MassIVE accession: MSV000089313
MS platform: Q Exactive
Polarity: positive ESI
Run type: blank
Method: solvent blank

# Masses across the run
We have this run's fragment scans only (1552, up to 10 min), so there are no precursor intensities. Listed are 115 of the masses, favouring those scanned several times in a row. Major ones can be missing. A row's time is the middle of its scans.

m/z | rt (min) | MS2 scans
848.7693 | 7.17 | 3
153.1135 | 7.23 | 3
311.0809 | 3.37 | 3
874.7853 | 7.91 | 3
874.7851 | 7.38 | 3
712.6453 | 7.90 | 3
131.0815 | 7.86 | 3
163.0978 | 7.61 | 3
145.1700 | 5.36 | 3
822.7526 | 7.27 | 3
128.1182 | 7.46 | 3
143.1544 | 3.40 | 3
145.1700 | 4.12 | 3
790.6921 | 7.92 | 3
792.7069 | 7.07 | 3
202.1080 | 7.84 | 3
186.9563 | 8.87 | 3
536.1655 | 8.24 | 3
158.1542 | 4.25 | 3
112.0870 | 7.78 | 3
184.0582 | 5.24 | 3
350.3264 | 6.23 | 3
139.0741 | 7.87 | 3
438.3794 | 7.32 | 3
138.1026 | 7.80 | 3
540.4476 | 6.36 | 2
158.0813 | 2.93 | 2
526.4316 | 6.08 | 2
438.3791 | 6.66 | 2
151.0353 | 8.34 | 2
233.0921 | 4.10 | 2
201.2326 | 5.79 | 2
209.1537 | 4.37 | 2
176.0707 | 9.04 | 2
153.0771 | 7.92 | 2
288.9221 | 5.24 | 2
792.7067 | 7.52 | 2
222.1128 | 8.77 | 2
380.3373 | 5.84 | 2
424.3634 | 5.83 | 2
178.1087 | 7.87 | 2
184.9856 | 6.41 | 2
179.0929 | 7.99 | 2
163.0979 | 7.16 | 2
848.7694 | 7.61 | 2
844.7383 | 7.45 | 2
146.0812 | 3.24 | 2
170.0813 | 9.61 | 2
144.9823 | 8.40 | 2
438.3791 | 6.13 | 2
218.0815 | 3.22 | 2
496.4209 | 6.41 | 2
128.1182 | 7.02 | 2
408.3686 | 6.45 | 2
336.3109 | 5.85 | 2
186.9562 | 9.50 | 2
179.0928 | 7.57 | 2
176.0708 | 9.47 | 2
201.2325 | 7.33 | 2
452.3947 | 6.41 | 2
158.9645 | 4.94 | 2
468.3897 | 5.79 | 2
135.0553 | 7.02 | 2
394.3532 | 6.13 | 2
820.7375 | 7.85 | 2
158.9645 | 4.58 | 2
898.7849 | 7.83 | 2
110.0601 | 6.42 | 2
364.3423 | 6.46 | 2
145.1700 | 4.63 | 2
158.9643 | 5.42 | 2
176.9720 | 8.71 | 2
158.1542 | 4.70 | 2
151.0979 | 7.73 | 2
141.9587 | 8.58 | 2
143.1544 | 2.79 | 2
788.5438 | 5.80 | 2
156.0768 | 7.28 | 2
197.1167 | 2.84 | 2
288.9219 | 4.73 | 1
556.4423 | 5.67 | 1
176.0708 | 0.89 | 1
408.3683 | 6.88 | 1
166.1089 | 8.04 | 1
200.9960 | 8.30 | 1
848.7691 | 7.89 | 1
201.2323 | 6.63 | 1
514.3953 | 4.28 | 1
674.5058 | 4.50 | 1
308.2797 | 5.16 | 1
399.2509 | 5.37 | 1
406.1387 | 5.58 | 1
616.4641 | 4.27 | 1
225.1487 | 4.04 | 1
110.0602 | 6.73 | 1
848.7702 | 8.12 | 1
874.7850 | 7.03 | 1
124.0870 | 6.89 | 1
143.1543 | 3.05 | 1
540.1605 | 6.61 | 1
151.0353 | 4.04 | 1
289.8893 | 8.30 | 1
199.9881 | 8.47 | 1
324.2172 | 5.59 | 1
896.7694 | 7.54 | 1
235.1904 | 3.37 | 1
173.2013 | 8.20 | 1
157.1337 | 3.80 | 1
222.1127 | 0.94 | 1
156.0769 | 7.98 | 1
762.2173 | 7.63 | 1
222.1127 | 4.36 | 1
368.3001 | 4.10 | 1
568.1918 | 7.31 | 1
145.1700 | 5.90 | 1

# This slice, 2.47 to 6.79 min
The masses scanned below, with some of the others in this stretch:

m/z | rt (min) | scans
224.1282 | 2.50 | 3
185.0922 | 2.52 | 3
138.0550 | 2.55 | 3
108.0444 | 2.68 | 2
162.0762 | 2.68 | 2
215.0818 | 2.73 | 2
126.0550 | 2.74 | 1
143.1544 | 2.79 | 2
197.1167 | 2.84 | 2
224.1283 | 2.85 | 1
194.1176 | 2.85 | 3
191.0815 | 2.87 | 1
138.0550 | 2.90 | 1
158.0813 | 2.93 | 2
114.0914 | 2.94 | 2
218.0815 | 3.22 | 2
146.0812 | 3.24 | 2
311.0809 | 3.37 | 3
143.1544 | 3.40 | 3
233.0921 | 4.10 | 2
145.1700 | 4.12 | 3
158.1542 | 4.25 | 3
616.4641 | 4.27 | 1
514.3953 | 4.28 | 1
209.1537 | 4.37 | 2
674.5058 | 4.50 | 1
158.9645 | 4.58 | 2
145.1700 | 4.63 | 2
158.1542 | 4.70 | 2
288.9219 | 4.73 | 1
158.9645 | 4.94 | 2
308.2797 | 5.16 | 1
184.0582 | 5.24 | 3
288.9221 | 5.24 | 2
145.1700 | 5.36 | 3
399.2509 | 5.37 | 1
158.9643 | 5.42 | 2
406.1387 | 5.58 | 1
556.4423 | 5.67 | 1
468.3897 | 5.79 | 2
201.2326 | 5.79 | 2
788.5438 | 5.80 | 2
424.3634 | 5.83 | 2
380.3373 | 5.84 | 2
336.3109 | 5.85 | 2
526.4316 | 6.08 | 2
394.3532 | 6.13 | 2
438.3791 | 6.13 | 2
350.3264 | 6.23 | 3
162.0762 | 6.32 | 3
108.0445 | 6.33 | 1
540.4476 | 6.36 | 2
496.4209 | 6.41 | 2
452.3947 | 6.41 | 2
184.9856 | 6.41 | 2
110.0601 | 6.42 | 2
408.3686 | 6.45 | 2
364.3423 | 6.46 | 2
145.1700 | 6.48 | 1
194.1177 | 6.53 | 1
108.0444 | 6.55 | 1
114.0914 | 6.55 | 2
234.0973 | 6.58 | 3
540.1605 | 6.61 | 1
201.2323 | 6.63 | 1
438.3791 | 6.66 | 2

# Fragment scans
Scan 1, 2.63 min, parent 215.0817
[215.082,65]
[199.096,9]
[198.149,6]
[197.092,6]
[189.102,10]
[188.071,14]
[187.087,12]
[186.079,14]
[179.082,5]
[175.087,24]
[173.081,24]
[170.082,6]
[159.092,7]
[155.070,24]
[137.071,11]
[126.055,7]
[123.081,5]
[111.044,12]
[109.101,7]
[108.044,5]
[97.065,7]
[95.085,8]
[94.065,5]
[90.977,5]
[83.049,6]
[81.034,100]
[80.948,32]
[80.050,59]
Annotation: Composition C12H11N2O2+; not identified further. Confidence 0.98.
Peak assignments: 215.082 C12H11N2O2+ precursor | 188.071 C11H10NO2+ (HCN lost) | 187.087 C11H11N2O+ (CO lost) | 186.079 C11H10N2O+• | 159.092 C10H11N2+ (C2O2 lost) | 126.055 C6H8NO2+ (C6H3N lost) | 111.044 C6H7O2+ | 108.044 C6H6NO+ | 94.065 C6H8N+ | 83.049 C5H7O+ | 81.034 C5H5O+ | 80.050 C5H6N+

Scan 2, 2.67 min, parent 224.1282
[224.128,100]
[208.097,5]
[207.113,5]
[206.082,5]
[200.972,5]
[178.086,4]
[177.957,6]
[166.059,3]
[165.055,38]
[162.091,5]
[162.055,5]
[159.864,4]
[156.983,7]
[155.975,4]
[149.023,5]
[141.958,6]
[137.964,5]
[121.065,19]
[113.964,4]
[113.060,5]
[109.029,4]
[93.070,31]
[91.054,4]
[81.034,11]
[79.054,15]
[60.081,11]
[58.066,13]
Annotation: Composition C12H18NO3+; not identified further. Confidence 1.00.
Peak assignments: 224.128 C12H18NO3+ precursor | 208.097 C11H14NO3+ (CH4 lost) | 178.086 C10H12NO2+ (C2H6O lost) | 165.055 C9H9O3+ (C3H9N lost) | 162.091 C10H12NO+ (C2H6O2 lost) | 162.055 C9H8NO2+ | 121.065 C8H9O+ | 113.060 C6H9O2+ | 109.029 C6H5O2+ | 93.070 C7H9+ | 91.054 C7H7+ | 81.034 C5H5O+ | 79.054 C6H7+ | 60.081 C3H10N+ | 58.066 C3H8N+

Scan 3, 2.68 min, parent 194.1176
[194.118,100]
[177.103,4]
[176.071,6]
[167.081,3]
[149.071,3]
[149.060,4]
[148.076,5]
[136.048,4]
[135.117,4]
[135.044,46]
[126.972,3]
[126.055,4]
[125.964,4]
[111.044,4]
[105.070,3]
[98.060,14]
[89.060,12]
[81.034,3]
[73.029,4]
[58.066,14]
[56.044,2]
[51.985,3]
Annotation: Composition C11H16NO2+; not identified further. Confidence 0.99.
Structure candidates, most likely first: (3-carboxyphenyl)methyl-trimethylazanium, C[N+](C)(C)Cc1cccc(C(=O)O)c1 as [M]+ (22%) | (4-carboxyphenyl)methyl-trimethylazanium, C[N+](C)(C)Cc1ccc(C(=O)O)cc1 as [M]+ (15%) | 1,3-Benzodioxolylbutanamine, CCC(N)Cc1ccc2c(c1)OCO2 as [M+H]+ (8%) | C[N+](C)(C)Cc1ccc2c(c1)OCO2 as [M]+ (in silico) (3%) | something else (52%)
Peak assignments: 194.118 C11H16NO2+ precursor | 149.060 C9H9O2+ (C2H7N lost) | 148.076 C9H10NO+ (C2H6O lost) | 135.117 C10H15+ (CHNO2 lost) | 135.044 C8H7O2+ (C3H9N lost) | 126.055 C6H8NO2+ (C5H8 lost) | 111.044 C6H7O2+ (C5H9N lost) | 105.070 C8H9+ (C3H7NO2 lost) | 98.060 C5H8NO+ (C6H8O lost) | 81.034 C5H5O+ | 73.029 C3H5O2+ | 58.066 C3H8N+

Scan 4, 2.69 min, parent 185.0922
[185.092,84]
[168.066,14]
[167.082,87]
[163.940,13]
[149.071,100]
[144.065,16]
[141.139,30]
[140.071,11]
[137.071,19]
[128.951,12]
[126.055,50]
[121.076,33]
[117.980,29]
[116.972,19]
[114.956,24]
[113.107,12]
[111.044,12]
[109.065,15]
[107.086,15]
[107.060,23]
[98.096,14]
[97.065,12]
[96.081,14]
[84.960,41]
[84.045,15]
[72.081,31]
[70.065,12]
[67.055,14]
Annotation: Likely formula C8H12N2O3 ([M+H]+, ion C8H13N2O3+). Confidence 0.74.
Structure candidates for C8H12N2O3 [M+H]+, most likely first: 4-pyrazin-2-ylbutane-1,2,3-triol, OCC(O)C(O)Cc1cnccn1 (17%) | 3-[3-(hydroxymethyl)pyrazin-2-yl]propane-1,2-diol, OCc1nccnc1CC(O)CO (3%) | [5,6-bis(hydroxymethyl)-3-methylpyrazin-2-yl]methanol, Cc1nc(CO)c(CO)nc1CO (3%) | something else (77%)
Peak assignments: 185.092 C8H13N2O3+ precursor | 168.066 C8H10NO3+ (NH3 lost) | 167.082 C8H11N2O2+ (H2O lost) | 149.071 C8H9N2O+ (2 H2O lost) | 144.065 C6H10NO3+ (C2H3N lost) | 140.071 C7H10NO2+ (CH3NO lost) | 137.071 C7H9N2O+ (CH4O2 lost) | 126.055 C6H8NO2+ (C2H5NO lost) | 121.076 C7H9N2+ (CH2O2 + H2O lost) | 113.107 C6H13N2+ (C2O3 lost) | 111.044 C6H7O2+ (C2H6N2O lost) | 109.065 C7H9O+ (CH4N2O2 lost) | 107.060 C6H7N2+ (C2H6O3 lost) | 98.096 C6H12N+ (C2HNO3 lost) | 97.065 C6H9O+ (C2H4N2O2 lost) | 96.081 C6H10N+ (C2H3NO3 lost) | 84.045 C4H6NO+ | 72.081 C4H10N+ | 70.065 C4H8N+ | 67.055 C5H7+

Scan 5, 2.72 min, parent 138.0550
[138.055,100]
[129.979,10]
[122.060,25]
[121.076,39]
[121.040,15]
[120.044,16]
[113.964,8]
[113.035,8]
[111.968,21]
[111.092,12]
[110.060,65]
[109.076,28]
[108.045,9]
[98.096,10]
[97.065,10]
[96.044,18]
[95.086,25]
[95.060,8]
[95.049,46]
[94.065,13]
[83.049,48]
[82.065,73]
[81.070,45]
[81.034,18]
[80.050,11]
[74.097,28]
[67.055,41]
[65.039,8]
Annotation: Composition C7H8NO2+; not identified further. Confidence 0.99.
Peak assignments: 138.055 C7H8NO2+ precursor | 120.044 C7H6NO+ (H2O lost) | 110.060 C6H8NO+ (CO lost) | 108.045 C6H6NO+ (CH2O lost) | 96.044 C5H6NO+ (C2H2O lost) | 95.049 C6H7O+ (HNCO lost) | 94.065 C6H8N+ (CO2 lost) | 83.049 C5H7O+ (C2HNO lost) | 82.065 C5H8N+ (C2O2 lost) | 81.034 C5H5O+ (C2H3NO lost) | 80.050 C5H6N+ (C2H2O2 lost) | 67.055 C5H7+ (C2HNO2 lost) | 65.039 C5H5+ (C2H3NO2 lost)

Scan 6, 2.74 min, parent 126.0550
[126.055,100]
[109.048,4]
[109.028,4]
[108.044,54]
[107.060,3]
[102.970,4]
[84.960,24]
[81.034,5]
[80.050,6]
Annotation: Likely formula C6H7NO2 ([M+H]+, ion C6H8NO2+). Confidence 0.96. Class: Phenols.
Structure candidates for C6H7NO2 [M+H]+, most likely first: 4-aminobenzene-1,3-diol, Nc1ccc(O)cc1O (6%) | 4-Aminocatechol, Nc1ccc(O)c(O)c1 (6%) | 3-aminobenzene-1,2-diol, Nc1cccc(O)c1O (6%) | 2-aminobenzene-1,3-diol, Nc1c(O)cccc1O (5%) | aminohydroquinone, Nc1cc(O)ccc1O (4%) | something else (73%)
Peak assignments: 126.055 C6H8NO2+ precursor | 109.028 C6H5O2+ (NH3 lost) | 108.044 C6H6NO+ (H2O lost) | 81.034 C5H5O+ (CH3NO lost) | 80.050 C5H6N+ (CH2O2 lost)

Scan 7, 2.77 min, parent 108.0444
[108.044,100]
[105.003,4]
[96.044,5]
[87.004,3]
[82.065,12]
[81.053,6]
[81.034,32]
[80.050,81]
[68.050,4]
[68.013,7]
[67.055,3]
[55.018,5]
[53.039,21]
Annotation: Composition C6H6NO+; not identified further. Confidence 0.99.
Structure candidates, most likely first: 3-amino-4-hydroxycyclohexa-2,5-dien-1-one, NC1=CC(=O)C=CC1O as [M+H-H2O]+ (18%) | Pyridine-3-carbaldehyde, O=Cc1cccnc1 as [M+H]+ (5%) | something else (77%)
Peak assignments: 108.044 C6H6NO+ precursor | 81.034 C5H5O+ (HCN lost) | 80.050 C5H6N+ (CO lost) | 68.013 C3H2NO+ (C3H4 lost) | 55.018 C3H3O+ (C3H3N lost) | 53.039 C4H5+ (C2HNO lost)

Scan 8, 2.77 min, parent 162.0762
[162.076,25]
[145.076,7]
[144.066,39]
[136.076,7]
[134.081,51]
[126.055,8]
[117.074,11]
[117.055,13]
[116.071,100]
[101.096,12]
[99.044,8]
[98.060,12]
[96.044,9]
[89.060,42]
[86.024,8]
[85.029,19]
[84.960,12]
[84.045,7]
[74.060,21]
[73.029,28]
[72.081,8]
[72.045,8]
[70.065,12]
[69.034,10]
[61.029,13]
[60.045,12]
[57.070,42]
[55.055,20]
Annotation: Composition C6H12NO4+; not identified further. Confidence 1.00.
Peak assignments: 162.076 C6H12NO4+ precursor | 144.066 C6H10NO3+ (H2O lost) | 134.081 C5H12NO3+ (CO lost) | 126.055 C6H8NO2+ (2 H2O lost) | 117.055 C5H9O3+ (CH3NO lost) | 116.071 C5H10NO2+ (CH2O2 lost) | 99.044 C5H7O2+ (CH5NO2 lost) | 98.060 C5H8NO+ (CH2O2 + H2O lost) | 96.044 C5H6NO+ | 89.060 C4H9O2+ (C2H3NO2 lost) | 86.024 C3H4NO2+ (C3H8O2 lost) | 85.029 C4H5O2+ (C2H7NO2 lost) | 84.045 C4H6NO+ (C2H6O3 lost) | 74.060 C3H8NO+ (C3H4O3 lost) | 73.029 C3H5O2+ (C3H7NO2 lost) | 72.081 C4H10N+ (C2H2O4 lost) | 72.045 C3H6NO+ (C3H6O3 lost) | 70.065 C4H8N+ (C2H4O4 lost) | 69.034 C4H5O+ (C2H7NO3 lost) | 61.029 C2H5O2+ | 60.045 C2H6NO+ | 57.070 C4H9+ | 55.055 C4H7+

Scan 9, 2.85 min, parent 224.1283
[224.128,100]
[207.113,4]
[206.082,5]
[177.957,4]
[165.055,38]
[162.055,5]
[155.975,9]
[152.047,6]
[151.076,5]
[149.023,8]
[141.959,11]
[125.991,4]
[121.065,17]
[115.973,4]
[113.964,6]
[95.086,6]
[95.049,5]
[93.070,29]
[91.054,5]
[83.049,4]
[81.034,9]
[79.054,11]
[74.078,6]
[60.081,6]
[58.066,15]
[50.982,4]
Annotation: Composition C12H18NO3+; not identified further. Confidence 1.00.
Peak assignments: 224.128 C12H18NO3+ precursor | 165.055 C9H9O3+ (C3H9N lost) | 162.055 C9H8NO2+ | 152.047 C8H8O3+• | 151.076 C9H11O2+ (C3H7NO lost) | 121.065 C8H9O+ | 95.086 C7H11+ | 95.049 C6H7O+ | 93.070 C7H9+ | 91.054 C7H7+ | 83.049 C5H7O+ | 81.034 C5H5O+ | 79.054 C6H7+ | 60.081 C3H10N+ | 58.066 C3H8N+

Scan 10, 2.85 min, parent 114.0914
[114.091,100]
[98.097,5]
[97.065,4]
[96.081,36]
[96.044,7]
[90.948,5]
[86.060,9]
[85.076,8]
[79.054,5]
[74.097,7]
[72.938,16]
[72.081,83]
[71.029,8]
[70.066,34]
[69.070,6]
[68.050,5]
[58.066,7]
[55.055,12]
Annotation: Composition C6H12NO+; not identified further. Confidence 1.00.
Peak assignments: 114.091 C6H12NO+ precursor | 97.065 C6H9O+ (NH3 lost) | 96.081 C6H10N+ (H2O lost) | 86.060 C4H8NO+ (C2H4 lost) | 79.054 C6H7+ (H2O + NH3 lost) | 72.081 C4H10N+ (C2H2O lost) | 70.066 C4H8N+ (C2H4O lost) | 69.070 C5H9+ (CH3NO lost) | 68.050 C4H6N+ (C2H6O lost) | 58.066 C3H8N+ (C3H4O lost) | 55.055 C4H7+ (C2H5NO lost)

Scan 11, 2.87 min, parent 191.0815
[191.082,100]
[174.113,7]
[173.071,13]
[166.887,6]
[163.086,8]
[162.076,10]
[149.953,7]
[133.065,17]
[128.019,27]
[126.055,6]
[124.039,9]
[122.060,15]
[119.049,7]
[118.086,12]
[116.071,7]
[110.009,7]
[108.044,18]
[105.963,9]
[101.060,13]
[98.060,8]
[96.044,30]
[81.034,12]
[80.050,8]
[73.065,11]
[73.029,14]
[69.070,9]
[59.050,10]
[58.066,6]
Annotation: Composition C10H11N2O2+; not identified further. Confidence 0.98.
Peak assignments: 191.082 C10H11N2O2+ precursor | 173.071 C10H9N2O+ (H2O lost) | 163.086 C9H11N2O+ (CO lost) | 133.065 C9H9O+ (CH2N2O lost) | 126.055 C6H8NO2+ (C4H3N lost) | 124.039 C6H6NO2+ (C4H5N lost) | 122.060 C7H8NO+ (C3H3NO lost) | 119.049 C8H7O+ (C2H4N2O lost) | 108.044 C6H6NO+ (C4H5NO lost) | 98.060 C5H8NO+ (C5H3NO lost) | 96.044 C5H6NO+ (C5H5NO lost) | 81.034 C5H5O+ | 80.050 C5H6N+ | 73.029 C3H5O2+ | 59.050 C3H7O+

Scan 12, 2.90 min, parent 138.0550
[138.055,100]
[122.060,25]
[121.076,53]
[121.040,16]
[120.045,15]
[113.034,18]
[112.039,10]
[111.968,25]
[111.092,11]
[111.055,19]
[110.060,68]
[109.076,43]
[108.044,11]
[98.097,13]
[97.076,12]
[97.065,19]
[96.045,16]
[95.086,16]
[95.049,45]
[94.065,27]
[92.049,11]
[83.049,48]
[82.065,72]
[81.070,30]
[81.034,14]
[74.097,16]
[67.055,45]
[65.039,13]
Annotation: Composition C7H8NO2+; not identified further. Confidence 0.99.
Peak assignments: 138.055 C7H8NO2+ precursor | 120.045 C7H6NO+ (H2O lost) | 112.039 C5H6NO2+ (C2H2 lost) | 110.060 C6H8NO+ (CO lost) | 108.044 C6H6NO+ (CH2O lost) | 96.045 C5H6NO+ (C2H2O lost) | 95.049 C6H7O+ (HNCO lost) | 94.065 C6H8N+ (CO2 lost) | 92.049 C6H6N+ (CH2O2 lost) | 83.049 C5H7O+ (C2HNO lost) | 82.065 C5H8N+ (C2O2 lost) | 81.034 C5H5O+ (C2H3NO lost) | 67.055 C5H7+ (C2HNO2 lost) | 65.039 C5H5+ (C2H3NO2 lost)

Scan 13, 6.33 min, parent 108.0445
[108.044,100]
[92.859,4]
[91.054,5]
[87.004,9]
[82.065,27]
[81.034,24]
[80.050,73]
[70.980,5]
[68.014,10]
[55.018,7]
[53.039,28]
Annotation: Composition C6H6NO+; not identified further. Confidence 0.99.
Structure candidates, most likely first: 3-amino-4-hydroxycyclohexa-2,5-dien-1-one, NC1=CC(=O)C=CC1O as [M+H-H2O]+ (9%) | Pyridine-3-carbaldehyde, O=Cc1cccnc1 as [M+H]+ (5%) | something else (86%)
Peak assignments: 108.044 C6H6NO+ precursor | 81.034 C5H5O+ (HCN lost) | 80.050 C5H6N+ (CO lost) | 68.014 C3H2NO+ (C3H4 lost) | 55.018 C3H3O+ (C3H3N lost) | 53.039 C4H5+ (C2HNO lost)

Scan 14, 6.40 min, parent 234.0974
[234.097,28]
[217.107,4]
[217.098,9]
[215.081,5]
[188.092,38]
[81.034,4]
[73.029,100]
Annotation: Composition C9H16NO6+; not identified further. Confidence 0.99.
Structure candidates for C9H15NO6 [M+H]+, most likely first: 2-[bis(2-formyloxyethyl)amino]ethyl formate, O=COCCN(CCOC=O)CCOC=O (42%) | 3-[bis(2-formyloxyethyl)amino]propanoic acid, O=COCCN(CCOC=O)CCC(=O)O (5%) | 3-[bis(2-carboxyethyl)amino]propanoic acid, O=C(O)CCN(CCC(=O)O)CCC(=O)O (4%) | something else (49%)
Peak assignments: 234.097 C9H16NO6+ precursor | 188.092 C8H14NO4+ (CH2O2 lost) | 81.034 C5H5O+ | 73.029 C3H5O2+

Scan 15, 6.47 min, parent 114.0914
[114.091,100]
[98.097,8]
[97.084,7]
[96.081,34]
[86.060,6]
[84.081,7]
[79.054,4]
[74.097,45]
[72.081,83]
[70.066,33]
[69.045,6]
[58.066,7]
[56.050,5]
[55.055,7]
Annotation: Composition C6H12NO+; not identified further. Confidence 1.00.
Peak assignments: 114.091 C6H12NO+ precursor | 96.081 C6H10N+ (H2O lost) | 86.060 C4H8NO+ (C2H4 lost) | 84.081 C5H10N+ (CH2O lost) | 79.054 C6H7+ (H2O + NH3 lost) | 72.081 C4H10N+ (C2H2O lost) | 70.066 C4H8N+ (C2H4O lost) | 58.066 C3H8N+ (C3H4O lost) | 56.050 C3H6N+ (C3H6O lost) | 55.055 C4H7+ (C2H5NO lost)

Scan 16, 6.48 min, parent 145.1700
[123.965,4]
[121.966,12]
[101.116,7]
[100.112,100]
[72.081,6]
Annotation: Likely formula C8H20N2 ([M+H]+, ion C8H21N2+). Confidence 0.91. Class: Organonitrogen compounds.
Structure candidates for C8H20N2 [M+H]+, most likely first: N,N'-diethylbutane-1,4-diamine, CCNCCCCNCC (32%) | something else (68%)
Peak assignments: 100.112 C6H14N+ (C2H7N lost) | 72.081 C4H10N+ (C4H11N lost)

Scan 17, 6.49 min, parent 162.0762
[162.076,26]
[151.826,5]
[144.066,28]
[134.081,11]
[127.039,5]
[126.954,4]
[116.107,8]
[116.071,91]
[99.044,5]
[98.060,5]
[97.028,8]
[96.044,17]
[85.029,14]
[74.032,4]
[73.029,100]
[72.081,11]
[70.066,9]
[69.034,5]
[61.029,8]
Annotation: Composition C6H12NO4+; not identified further. Confidence 1.00.
Peak assignments: 162.076 C6H12NO4+ precursor | 144.066 C6H10NO3+ (H2O lost) | 134.081 C5H12NO3+ (CO lost) | 127.039 C6H7O3+ (H2O + NH3 lost) | 116.071 C5H10NO2+ (CH2O2 lost) | 99.044 C5H7O2+ (CH5NO2 lost) | 98.060 C5H8NO+ (CH2O2 + H2O lost) | 97.028 C5H5O2+ | 96.044 C5H6NO+ | 85.029 C4H5O2+ (C2H7NO2 lost) | 73.029 C3H5O2+ (C3H7NO2 lost) | 72.081 C4H10N+ (C2H2O4 lost) | 70.066 C4H8N+ (C2H4O4 lost) | 69.034 C4H5O+ (C2H7NO3 lost) | 61.029 C2H5O2+

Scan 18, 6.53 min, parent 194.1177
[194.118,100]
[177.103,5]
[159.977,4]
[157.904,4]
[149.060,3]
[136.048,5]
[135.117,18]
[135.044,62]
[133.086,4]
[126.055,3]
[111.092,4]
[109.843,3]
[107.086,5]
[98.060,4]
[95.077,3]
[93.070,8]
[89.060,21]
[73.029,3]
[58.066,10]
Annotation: Composition C11H16NO2+; not identified further. Confidence 1.00.
Structure candidates for C11H16NO2 [M]+, most likely first: (4-carboxyphenyl)methyl-trimethylazanium, C[N+](C)(C)Cc1ccc(C(=O)O)cc1 (15%) | something else (85%)
Peak assignments: 194.118 C11H16NO2+ precursor | 149.060 C9H9O2+ (C2H7N lost) | 135.117 C10H15+ (CHNO2 lost) | 135.044 C8H7O2+ (C3H9N lost) | 126.055 C6H8NO2+ (C5H8 lost) | 107.086 C8H11+ (C3H5NO2 lost) | 98.060 C5H8NO+ (C6H8O lost) | 93.070 C7H9+ | 73.029 C3H5O2+ | 58.066 C3H8N+

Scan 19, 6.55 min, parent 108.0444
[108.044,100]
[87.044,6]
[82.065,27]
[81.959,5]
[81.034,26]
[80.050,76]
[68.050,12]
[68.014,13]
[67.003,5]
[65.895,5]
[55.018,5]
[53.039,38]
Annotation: Composition C6H6NO+; not identified further. Confidence 0.99.
Structure candidates, most likely first: 3-amino-4-hydroxycyclohexa-2,5-dien-1-one, NC1=CC(=O)C=CC1O as [M+H-H2O]+ (9%) | Pyridine-3-carbaldehyde, O=Cc1cccnc1 as [M+H]+ (5%) | something else (86%)
Peak assignments: 108.044 C6H6NO+ precursor | 81.034 C5H5O+ (HCN lost) | 80.050 C5H6N+ (CO lost) | 68.014 C3H2NO+ (C3H4 lost) | 55.018 C3H3O+ (C3H3N lost) | 53.039 C4H5+ (C2HNO lost)

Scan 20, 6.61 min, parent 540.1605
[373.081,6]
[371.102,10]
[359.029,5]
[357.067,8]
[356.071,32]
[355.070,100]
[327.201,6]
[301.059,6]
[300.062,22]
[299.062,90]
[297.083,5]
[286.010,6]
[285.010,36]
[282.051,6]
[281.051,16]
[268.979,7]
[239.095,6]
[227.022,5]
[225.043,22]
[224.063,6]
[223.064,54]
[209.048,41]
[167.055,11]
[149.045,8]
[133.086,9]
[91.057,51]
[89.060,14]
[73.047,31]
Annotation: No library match. No confident formula. Fragments with one fitting formula: 133.086 C6H13O3+, 89.060 C4H9O2+.

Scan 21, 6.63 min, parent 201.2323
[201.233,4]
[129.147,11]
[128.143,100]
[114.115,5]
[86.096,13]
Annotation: Likely formula C12H28N2 ([M+H]+, ion C12H29N2+). Confidence 0.82. Class: Organonitrogen compounds.
Structure candidates for C12H28N2 [M+H]+, most likely first: N,N,N',N'-tetraethylbutane-1,4-diamine, CCN(CC)CCCCN(CC)CC (24%) | something else (76%)
Peak assignments: 201.233 C12H29N2+ precursor | 128.143 C8H18N+ (C4H11N lost) | 86.096 C5H12N+

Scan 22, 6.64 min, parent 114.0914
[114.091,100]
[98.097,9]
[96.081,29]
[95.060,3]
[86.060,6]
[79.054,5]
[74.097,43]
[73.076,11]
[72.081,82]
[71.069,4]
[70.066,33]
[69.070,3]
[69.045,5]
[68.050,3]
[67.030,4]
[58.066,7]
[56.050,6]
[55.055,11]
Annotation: Composition C6H12NO+; not identified further. Confidence 1.00.
Peak assignments: 114.091 C6H12NO+ precursor | 96.081 C6H10N+ (H2O lost) | 86.060 C4H8NO+ (C2H4 lost) | 79.054 C6H7+ (H2O + NH3 lost) | 72.081 C4H10N+ (C2H2O lost) | 70.066 C4H8N+ (C2H4O lost) | 69.070 C5H9+ (CH3NO lost) | 68.050 C4H6N+ (C2H6O lost) | 58.066 C3H8N+ (C3H4O lost) | 56.050 C3H6N+ (C3H6O lost) | 55.055 C4H7+ (C2H5NO lost)

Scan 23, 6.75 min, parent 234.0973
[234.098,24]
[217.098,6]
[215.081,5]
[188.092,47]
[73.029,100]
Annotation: Composition C9H16NO6+; not identified further. Confidence 0.99.
Structure candidates for C9H15NO6 [M+H]+, most likely first: 2-[bis(2-formyloxyethyl)amino]ethyl formate, O=COCCN(CCOC=O)CCOC=O (42%) | 3-[bis(2-formyloxyethyl)amino]propanoic acid, O=COCCN(CCOC=O)CCC(=O)O (5%) | 3-[bis(2-carboxyethyl)amino]propanoic acid, O=C(O)CCN(CCC(=O)O)CCC(=O)O (4%) | something else (49%)
Peak assignments: 234.098 C9H16NO6+ precursor | 188.092 C8H14NO4+ (CH2O2 lost) | 73.029 C3H5O2+

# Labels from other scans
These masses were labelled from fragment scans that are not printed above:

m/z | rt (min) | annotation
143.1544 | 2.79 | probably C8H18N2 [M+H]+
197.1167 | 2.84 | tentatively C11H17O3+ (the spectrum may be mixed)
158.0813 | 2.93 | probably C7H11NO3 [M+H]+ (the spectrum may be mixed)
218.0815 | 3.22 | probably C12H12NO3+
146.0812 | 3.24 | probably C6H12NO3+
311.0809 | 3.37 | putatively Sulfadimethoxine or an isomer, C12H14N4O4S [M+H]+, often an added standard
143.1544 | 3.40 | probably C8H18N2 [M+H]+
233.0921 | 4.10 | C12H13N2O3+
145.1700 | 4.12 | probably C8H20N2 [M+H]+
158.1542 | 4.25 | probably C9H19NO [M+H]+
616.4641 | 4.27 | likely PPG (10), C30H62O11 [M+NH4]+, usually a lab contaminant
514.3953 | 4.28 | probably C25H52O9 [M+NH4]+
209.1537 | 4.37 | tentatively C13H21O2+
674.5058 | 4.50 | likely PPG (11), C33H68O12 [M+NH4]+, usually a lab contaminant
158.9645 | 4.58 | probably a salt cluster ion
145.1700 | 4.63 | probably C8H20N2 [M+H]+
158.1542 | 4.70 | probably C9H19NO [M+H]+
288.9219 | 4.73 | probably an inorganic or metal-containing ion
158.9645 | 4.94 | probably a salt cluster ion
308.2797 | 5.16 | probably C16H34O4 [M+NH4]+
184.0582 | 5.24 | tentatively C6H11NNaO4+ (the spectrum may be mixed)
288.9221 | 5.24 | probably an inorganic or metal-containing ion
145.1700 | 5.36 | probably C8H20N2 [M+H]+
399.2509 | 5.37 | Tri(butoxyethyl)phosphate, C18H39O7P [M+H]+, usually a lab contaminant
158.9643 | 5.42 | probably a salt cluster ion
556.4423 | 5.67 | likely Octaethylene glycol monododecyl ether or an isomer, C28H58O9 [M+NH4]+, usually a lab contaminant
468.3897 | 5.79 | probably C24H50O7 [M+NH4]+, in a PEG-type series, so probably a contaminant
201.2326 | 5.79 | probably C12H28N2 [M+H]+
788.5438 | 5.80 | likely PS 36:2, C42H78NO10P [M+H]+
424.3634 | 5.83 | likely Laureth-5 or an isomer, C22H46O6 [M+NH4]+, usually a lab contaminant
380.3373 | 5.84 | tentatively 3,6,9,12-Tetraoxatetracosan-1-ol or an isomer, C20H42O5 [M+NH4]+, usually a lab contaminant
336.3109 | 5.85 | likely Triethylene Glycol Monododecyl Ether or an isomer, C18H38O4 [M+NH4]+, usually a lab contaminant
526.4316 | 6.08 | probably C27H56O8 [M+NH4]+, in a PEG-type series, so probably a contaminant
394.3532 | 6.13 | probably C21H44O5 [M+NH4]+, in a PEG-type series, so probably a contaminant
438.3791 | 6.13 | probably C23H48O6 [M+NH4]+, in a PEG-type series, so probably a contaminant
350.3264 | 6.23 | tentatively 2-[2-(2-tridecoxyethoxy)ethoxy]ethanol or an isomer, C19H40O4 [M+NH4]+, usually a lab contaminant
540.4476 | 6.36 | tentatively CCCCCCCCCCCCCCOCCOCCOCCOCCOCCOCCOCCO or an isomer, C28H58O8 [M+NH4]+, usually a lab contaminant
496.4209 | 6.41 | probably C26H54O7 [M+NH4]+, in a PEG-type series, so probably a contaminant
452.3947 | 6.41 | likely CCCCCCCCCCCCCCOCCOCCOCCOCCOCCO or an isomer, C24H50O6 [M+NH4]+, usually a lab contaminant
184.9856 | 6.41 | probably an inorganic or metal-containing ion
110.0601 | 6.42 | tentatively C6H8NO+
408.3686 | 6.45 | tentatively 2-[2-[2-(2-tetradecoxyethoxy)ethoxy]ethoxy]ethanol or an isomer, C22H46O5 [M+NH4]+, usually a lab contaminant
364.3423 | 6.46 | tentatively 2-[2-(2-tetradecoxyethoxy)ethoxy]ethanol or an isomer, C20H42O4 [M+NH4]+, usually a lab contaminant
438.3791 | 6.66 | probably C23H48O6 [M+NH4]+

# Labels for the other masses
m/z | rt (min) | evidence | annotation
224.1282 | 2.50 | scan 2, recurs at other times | C12H18NO3+ (perhaps background, or a peak's tail)
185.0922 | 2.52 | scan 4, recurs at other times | probably C8H12N2O3 [M+H]+ (perhaps background, or a peak's tail)
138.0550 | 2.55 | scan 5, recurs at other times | C7H8NO2+ (perhaps background, or a peak's tail)
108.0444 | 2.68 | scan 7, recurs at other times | C6H6NO+ (perhaps background, or a peak's tail)
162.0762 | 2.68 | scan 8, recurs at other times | C6H12NO4+ (perhaps background, or a peak's tail)
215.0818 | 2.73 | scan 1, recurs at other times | C12H11N2O2+ (perhaps background, or a peak's tail)
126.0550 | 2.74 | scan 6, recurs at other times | probably C6H7NO2 [M+H]+ (perhaps background, or a peak's tail)
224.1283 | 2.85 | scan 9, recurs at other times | C12H18NO3+ (perhaps background, or a peak's tail)
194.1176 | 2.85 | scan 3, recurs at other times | C11H16NO2+ (perhaps background, or a peak's tail)
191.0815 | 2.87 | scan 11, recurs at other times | C10H11N2O2+ (perhaps background, or a peak's tail)
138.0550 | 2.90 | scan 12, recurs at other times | C7H8NO2+ (perhaps background, or a peak's tail)
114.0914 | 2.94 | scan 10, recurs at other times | C6H12NO+ (perhaps background, or a peak's tail)
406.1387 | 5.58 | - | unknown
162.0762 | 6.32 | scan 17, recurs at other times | C6H12NO4+ (perhaps background, or a peak's tail)
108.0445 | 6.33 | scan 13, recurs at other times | C6H6NO+ (perhaps background, or a peak's tail)
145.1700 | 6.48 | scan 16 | probably C8H20N2 [M+H]+
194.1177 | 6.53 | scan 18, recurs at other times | C11H16NO2+ (perhaps background, or a peak's tail)
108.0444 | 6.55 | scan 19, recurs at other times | C6H6NO+ (perhaps background, or a peak's tail)
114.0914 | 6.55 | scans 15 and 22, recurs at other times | C6H12NO+ (perhaps background, or a peak's tail)
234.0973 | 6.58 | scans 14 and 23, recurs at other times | C9H16NO6+ (perhaps background, or a peak's tail)
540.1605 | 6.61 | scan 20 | unknown
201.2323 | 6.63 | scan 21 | probably C12H28N2 [M+H]+